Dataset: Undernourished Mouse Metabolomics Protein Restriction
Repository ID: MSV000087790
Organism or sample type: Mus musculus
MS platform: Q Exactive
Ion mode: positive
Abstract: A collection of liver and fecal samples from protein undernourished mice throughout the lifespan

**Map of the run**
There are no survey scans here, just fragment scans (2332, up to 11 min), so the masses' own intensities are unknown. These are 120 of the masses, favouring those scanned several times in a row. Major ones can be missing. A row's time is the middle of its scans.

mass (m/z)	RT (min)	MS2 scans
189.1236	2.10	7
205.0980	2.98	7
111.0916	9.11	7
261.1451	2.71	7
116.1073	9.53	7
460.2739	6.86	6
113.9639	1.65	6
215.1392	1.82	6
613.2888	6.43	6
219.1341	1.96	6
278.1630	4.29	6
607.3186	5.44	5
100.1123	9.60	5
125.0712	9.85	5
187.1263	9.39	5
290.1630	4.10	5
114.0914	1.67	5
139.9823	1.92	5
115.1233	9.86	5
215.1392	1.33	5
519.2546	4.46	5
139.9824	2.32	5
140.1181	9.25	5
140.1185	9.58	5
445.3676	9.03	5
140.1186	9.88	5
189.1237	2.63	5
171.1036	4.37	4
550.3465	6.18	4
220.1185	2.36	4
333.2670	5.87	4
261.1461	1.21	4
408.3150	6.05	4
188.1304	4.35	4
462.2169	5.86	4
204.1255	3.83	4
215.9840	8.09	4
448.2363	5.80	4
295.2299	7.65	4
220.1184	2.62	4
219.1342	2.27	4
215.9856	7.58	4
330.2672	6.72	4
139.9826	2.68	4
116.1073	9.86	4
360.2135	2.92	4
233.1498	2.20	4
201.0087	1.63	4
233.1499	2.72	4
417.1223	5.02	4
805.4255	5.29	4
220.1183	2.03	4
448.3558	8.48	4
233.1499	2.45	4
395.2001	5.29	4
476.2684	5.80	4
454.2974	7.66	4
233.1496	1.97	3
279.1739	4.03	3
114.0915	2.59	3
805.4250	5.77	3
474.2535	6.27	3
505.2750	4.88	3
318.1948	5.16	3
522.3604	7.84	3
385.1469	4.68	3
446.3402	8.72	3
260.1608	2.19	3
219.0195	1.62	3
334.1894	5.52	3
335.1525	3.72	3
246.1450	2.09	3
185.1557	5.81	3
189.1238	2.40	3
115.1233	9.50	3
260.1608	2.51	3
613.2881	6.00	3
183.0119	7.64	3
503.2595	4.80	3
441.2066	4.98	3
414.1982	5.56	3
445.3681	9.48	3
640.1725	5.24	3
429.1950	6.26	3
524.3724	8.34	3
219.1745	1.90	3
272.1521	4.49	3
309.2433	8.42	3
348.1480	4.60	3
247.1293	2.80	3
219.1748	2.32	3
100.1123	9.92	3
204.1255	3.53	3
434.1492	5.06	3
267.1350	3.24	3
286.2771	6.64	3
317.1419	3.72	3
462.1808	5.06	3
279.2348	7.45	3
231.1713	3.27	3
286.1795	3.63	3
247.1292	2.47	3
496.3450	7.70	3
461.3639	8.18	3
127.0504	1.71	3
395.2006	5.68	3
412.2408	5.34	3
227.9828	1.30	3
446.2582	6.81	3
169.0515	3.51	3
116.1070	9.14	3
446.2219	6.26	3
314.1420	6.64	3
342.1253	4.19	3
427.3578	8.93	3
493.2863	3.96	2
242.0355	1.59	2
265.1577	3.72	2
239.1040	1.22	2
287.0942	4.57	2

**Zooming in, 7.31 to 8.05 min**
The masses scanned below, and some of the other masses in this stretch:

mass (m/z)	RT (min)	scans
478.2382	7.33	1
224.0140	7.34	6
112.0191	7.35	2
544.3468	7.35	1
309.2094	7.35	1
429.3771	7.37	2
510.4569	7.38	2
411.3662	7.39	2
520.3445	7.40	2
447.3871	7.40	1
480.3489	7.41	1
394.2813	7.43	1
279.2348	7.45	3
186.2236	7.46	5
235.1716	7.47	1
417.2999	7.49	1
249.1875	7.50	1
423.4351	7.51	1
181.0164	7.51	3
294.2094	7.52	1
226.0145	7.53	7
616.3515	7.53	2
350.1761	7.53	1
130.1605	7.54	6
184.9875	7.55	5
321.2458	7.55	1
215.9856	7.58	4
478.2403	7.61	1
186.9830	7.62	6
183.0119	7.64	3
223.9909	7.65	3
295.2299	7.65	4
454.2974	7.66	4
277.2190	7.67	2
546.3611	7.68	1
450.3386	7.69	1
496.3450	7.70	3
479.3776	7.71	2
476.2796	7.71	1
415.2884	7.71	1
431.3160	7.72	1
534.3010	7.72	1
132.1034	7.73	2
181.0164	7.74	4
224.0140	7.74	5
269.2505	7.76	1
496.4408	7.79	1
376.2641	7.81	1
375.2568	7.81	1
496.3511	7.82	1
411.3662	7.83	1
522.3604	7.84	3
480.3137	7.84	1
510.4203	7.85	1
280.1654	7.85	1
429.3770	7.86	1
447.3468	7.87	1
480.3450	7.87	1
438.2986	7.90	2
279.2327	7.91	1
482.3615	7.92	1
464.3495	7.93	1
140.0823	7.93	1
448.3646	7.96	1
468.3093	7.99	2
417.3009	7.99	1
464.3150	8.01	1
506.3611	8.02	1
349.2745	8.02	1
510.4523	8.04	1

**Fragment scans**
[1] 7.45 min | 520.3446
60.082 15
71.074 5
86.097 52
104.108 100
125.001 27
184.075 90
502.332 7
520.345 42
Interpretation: [M+H]+ of C26H50NO7P. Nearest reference: LPC 18:2; the fit is partial.
Annotated peaks: 86.097 C5H12N+; 104.108 C5H14NO+; 125.001 C2H6O4P+; 520.345 precursor

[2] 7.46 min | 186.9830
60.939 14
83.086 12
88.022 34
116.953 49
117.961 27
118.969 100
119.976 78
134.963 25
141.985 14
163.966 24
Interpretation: Reads as inorganic or metal-containing ion.

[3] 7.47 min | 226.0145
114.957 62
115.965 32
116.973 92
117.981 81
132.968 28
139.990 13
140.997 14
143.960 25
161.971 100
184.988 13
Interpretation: Reads as inorganic or metal-containing ion.

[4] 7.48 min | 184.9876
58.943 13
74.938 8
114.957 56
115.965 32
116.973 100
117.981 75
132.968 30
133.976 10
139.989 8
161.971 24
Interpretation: Reads as inorganic or metal-containing ion.

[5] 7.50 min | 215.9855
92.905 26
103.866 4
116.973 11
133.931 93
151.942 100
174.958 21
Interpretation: Reads as inorganic or metal-containing ion.

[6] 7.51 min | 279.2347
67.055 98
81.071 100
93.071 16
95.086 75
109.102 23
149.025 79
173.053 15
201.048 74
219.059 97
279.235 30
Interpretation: The ion is C18H31O2+. Class: Fatty Acyls. This scan alone may not settle the call.
Annotated peaks: 67.055 C5H7+; 81.071 C6H9+; 93.071 C7H9+; 95.086 C7H11+; 109.102 C8H13+; 279.235 precursor

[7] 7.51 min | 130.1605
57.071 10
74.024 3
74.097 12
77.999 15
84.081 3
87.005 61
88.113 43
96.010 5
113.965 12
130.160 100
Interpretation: The ion is C8H20N+. This scan alone may not settle the call.

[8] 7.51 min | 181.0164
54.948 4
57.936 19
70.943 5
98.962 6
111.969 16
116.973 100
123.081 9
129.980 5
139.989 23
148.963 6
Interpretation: Reads as inorganic or metal-containing ion.

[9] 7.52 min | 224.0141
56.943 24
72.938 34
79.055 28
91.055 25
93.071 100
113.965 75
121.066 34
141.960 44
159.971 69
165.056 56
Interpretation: Reads as inorganic or metal-containing ion.

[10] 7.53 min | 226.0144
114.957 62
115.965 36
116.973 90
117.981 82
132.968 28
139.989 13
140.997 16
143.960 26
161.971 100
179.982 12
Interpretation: Reads as inorganic or metal-containing ion.

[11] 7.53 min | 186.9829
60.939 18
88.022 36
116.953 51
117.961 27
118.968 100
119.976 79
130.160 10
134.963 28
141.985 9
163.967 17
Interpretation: Reads as inorganic or metal-containing ion.

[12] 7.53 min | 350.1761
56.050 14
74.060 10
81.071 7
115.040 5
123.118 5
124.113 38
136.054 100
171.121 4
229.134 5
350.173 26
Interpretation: Formula candidates: C22H24NO3+ 0.83. If C22H24NO3+: fragments: 124.113 C8H14N+, 123.118 C9H15+, 115.040 C5H7O3+, 81.071 C6H9+, 74.060 C3H8NO+, 56.050 C3H6N+. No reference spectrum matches.

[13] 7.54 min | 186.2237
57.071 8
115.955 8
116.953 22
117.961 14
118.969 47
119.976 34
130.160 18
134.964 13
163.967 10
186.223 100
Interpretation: The ion is C12H28N+. This scan alone may not settle the call. Some main peaks are unassigned, so the spectrum may be mixed.

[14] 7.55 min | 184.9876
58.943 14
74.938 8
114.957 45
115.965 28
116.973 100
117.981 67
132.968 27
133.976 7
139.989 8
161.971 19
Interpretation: Reads as inorganic or metal-containing ion.

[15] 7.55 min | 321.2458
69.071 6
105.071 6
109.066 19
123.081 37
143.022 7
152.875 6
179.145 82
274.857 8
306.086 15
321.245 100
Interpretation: The ion is C20H33O3+.
Annotated peaks: 69.071 C5H9+; 105.071 C8H9+; 109.066 C7H9O+; 123.081 C8H11O+; 179.145 C12H19O+; 321.245 precursor
Candidates for C20H32O3 [M+H]+, with the chance of each: 0.06 12,15-Epoxy-13,14-dimethyloctadeca-12,14,16-trienoic acid, CC=Cc1oc(CCCCCCCCCCC(=O)O)c(C)c1C; 0.04 CCCCCc1oc(C=CCCCCCCC(=O)O)c(C)c1C (in silico); 0.04 CCCCCCCC=C1C(=O)C=CC1CCCCCCC(=O)O; 0.86 none of these

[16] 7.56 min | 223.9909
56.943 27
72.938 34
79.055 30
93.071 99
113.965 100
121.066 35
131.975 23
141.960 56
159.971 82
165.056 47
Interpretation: Reads as inorganic or metal-containing ion.

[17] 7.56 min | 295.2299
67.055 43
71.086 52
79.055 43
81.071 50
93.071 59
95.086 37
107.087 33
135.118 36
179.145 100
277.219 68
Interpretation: A weak lead: FA 18:3;O, C18H30O3, [M+H]+.
Annotated peaks: 67.055 C5H7+; 71.086 C5H11+; 79.055 C6H7+; 81.071 C6H9+; 93.071 C7H9+; 95.086 C7H11+; 107.087 C8H11+; 135.118 C10H15+; 179.145 C12H19O+; 277.219 C18H29O2+ (loss of H2O)

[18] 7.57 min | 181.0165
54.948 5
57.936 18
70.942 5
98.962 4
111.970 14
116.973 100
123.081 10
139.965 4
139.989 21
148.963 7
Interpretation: Reads as inorganic or metal-containing ion.

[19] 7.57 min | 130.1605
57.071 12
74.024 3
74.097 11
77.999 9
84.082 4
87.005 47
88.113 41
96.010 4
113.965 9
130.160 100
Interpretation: The ion is C8H20N+. This scan alone may not settle the call.

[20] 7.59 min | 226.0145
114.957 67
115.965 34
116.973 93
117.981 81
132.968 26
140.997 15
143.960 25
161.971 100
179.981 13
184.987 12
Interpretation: Reads as inorganic or metal-containing ion.

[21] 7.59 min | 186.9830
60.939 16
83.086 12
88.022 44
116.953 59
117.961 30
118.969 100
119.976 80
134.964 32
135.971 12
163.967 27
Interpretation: Reads as inorganic or metal-containing ion.

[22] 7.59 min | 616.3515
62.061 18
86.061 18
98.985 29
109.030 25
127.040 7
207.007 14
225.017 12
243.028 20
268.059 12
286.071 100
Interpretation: Ion formula probably C27H55NO12P+.
Annotated peaks: 62.061 C2H8NO+; 86.061 C4H8NO+; 98.985 H4O4P+; 109.030 C6H5O2+; 127.040 C6H7O3+

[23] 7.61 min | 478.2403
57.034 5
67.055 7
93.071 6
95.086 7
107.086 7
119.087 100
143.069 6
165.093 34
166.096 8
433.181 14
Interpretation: Losses from the precursor: C2H7N to 433.181. By mass alone: 93.071 C7H9+, 57.034 C3H5O+. No formula scored well. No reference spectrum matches.

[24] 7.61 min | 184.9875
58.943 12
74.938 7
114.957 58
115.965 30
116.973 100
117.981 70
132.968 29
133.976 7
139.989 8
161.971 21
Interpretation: Reads as inorganic or metal-containing ion.

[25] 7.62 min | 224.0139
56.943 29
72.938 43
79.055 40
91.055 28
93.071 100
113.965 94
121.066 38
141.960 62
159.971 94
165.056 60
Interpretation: Reads as inorganic or metal-containing ion.

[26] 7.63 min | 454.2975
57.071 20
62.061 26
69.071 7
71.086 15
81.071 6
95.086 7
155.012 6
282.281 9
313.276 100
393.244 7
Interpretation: Probably LPE 16:0, C21H44NO7P, as [M+H]+. This scan alone may not settle the call.
Annotated peaks: 57.071 C4H9+; 62.061 C2H8NO+; 69.071 C5H9+; 71.086 C5H11+; 81.071 C6H9+; 95.086 C7H11+; 282.281 C18H36NO+; 313.276 C19H37O3+; 393.244 C19H38O6P+ (loss of C2H7NO)

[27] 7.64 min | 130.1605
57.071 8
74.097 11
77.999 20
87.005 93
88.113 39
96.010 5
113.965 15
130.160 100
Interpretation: The ion is C8H20N+. This scan alone may not settle the call.

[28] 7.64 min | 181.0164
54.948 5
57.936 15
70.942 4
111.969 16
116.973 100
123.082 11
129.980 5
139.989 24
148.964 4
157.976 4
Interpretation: Reads as inorganic or metal-containing ion.

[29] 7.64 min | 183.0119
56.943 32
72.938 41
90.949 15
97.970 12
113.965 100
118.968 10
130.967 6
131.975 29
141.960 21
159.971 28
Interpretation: Reads as inorganic or metal-containing ion.

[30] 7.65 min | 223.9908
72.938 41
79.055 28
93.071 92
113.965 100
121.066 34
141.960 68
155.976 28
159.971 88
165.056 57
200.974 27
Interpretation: Reads as inorganic or metal-containing ion.

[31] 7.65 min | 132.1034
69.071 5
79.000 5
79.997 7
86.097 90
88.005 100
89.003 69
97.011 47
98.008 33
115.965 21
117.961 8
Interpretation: The ion is C6H14NO2+. This scan alone may not settle the call. Some main peaks are unassigned, so the spectrum may be mixed.

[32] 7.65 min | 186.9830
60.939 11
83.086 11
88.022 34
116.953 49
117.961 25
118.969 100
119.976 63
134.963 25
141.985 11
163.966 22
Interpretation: Reads as inorganic or metal-containing ion.

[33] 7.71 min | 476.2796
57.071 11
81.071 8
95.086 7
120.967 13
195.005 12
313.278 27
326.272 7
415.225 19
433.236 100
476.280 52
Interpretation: Comes out with scan 26, and the two masses fit one molecule, C21H44NO7P, as [M+H]+ there and [M+Na]+ here. A weak lead: LPE 16:0, C21H44NO7P, [M+Na]+.
Annotated peaks: 57.071 C4H9+; 81.071 C6H9+; 95.086 C7H11+; 120.967 C2H2O4P+; 313.278 C19H37O3+; 326.272 C19H36NO3+; 415.225 C19H37NaO6P+ (loss of C2H7NO); 433.236 C19H39NaO7P+ (loss of C2H5N); 476.280 precursor

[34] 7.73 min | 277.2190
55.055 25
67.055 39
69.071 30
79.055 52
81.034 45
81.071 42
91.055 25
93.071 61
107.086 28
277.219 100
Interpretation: Comes out with scan 17, and the two masses fit one molecule, C18H30O3, as [M+H]+ there and [M+H-H2O]+ here. So this ion is probably C18H29O2+.
Annotated peaks: 55.055 C4H7+; 67.055 C5H7+; 69.071 C5H9+; 79.055 C6H7+; 81.034 C5H5O+; 81.071 C6H9+; 91.055 C7H7+; 93.071 C7H9+; 107.086 C8H11+; 277.219 precursor

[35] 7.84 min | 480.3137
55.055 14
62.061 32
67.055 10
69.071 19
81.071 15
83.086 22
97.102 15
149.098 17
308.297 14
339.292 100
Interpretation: Lipid LPE 18:1 (C23H46NO7P, [M+H]+); chains and positions are not fixed.
Annotated peaks: 55.055 C4H7+; 62.061 C2H8NO+; 67.055 C5H7+; 69.071 C5H9+; 81.071 C6H9+; 83.086 C6H11+; 97.102 C7H13+; 149.098 C10H13O+; 308.297 C20H38NO+; 339.292 C21H39O3+

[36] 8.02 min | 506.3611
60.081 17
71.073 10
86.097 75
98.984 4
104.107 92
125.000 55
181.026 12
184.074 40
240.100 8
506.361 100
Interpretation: Ion formula probably C26H53NO6P+. This ion alone may not settle the call.
Annotated peaks: 60.081 C3H10N+; 86.097 C5H12N+; 98.984 H4O4P+; 104.107 C5H14NO+; 125.000 C2H6O4P+; 181.026 C5H10O5P+; 184.074 C5H15NO4P+; 240.100 C8H19NO5P+; 506.361 precursor

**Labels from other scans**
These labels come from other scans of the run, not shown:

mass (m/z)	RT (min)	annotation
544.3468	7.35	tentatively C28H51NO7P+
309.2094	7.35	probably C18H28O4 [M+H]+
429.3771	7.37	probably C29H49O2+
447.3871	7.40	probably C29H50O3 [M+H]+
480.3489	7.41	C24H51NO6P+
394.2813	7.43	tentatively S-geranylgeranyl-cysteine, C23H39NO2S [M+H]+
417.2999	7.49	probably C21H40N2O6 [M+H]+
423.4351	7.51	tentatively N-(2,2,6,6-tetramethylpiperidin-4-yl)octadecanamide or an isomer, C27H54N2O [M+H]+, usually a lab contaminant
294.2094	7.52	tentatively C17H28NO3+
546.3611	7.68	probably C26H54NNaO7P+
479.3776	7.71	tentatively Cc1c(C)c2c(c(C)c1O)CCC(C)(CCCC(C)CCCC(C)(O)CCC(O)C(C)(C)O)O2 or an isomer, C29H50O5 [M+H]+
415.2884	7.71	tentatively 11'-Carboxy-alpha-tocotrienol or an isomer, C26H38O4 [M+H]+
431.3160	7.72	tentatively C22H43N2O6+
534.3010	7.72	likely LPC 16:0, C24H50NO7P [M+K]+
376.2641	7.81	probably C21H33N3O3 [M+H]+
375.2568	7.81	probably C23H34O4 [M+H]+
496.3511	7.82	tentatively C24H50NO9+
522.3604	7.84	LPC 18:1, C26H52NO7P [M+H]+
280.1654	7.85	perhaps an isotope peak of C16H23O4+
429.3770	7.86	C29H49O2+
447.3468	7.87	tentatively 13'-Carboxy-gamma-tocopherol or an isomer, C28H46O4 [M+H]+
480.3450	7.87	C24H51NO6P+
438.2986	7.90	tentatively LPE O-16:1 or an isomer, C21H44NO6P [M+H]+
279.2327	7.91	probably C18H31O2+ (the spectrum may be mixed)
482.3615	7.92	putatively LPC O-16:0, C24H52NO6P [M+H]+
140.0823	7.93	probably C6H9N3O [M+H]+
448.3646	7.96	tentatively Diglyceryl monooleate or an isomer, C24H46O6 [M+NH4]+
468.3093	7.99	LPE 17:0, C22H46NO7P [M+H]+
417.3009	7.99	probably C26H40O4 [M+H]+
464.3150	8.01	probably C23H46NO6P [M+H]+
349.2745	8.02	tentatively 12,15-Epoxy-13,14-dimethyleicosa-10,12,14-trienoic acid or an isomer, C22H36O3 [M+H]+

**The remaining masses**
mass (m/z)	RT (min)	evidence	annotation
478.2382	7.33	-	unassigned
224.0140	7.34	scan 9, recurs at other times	probably an inorganic or metal-containing ion (perhaps background, or a peak's tail)
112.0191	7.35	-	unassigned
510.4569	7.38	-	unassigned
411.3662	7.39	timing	probably [M+H-2H2O]+ of the molecule that gives 447.3871 (C29H50O3)
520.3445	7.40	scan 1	tentatively LPC 18:2 or an isomer, C26H50NO7P [M+H]+
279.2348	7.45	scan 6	probably C18H31O2+
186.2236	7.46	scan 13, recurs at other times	probably C12H28N+ (the spectrum may be mixed) (perhaps background, or a peak's tail)
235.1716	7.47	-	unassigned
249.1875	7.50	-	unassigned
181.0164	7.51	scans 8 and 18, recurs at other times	probably an inorganic or metal-containing ion (perhaps background, or a peak's tail)
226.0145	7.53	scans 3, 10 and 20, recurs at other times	probably an inorganic or metal-containing ion (perhaps background, or a peak's tail)
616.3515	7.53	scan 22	tentatively C27H55NO12P+
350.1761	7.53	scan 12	unassigned
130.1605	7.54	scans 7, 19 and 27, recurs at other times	probably C8H20N+ (perhaps background, or a peak's tail)
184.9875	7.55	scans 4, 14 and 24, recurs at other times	probably an inorganic or metal-containing ion (perhaps background, or a peak's tail)
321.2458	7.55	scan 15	C20H33O3+
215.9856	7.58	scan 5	probably an inorganic or metal-containing ion
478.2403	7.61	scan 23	unassigned
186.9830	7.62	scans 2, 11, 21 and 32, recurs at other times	probably an inorganic or metal-containing ion (perhaps background, or a peak's tail)
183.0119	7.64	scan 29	probably an inorganic or metal-containing ion
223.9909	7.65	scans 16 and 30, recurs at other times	probably an inorganic or metal-containing ion (perhaps background, or a peak's tail)
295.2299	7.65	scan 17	tentatively FA 18:3;O, C18H30O3 [M+H]+
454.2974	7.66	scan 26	likely LPE 16:0, C21H44NO7P [M+H]+
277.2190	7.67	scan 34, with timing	probably [M+H-H2O]+ of the molecule that gives 295.2299 (tentatively FA 18:3;O)
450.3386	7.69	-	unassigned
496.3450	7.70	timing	probably [M+H]+ of the molecule that gives 534.3010 (likely LPC 16:0)
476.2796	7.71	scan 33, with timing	probably [M+Na]+ of the molecule that gives 454.2974 (likely LPE 16:0)
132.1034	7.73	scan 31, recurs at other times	probably C6H14NO2+ (the spectrum may be mixed) (perhaps background, or a peak's tail)
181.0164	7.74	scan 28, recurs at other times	probably an inorganic or metal-containing ion (perhaps background, or a peak's tail)
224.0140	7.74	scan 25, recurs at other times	probably an inorganic or metal-containing ion (perhaps background, or a peak's tail)
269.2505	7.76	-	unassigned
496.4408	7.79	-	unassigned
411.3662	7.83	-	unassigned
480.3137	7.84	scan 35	LPE 18:1, C23H46NO7P [M+H]+
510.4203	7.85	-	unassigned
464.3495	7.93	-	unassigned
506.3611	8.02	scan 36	tentatively C26H53NO6P+
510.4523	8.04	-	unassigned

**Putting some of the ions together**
- At 7.40 min, 2 masses probably come from one molecule, C29H50O3: 447.3871 [M+H]+ and 411.3662 [M+H-2H2O]+.
- At 7.65 min, 2 masses probably come from one molecule, tentatively FA 18:3;O (C18H30O3): 295.2299 [M+H]+ and 277.2190 [M+H-H2O]+.
- At 7.66 min, 2 masses probably come from one molecule, likely LPE 16:0 (C21H44NO7P): 454.2974 [M+H]+ and 476.2796 [M+Na]+.
- At 7.72 min, 2 masses probably come from one molecule, likely LPC 16:0 (C24H50NO7P): 534.3010 [M+K]+ and 496.3450 [M+H]+.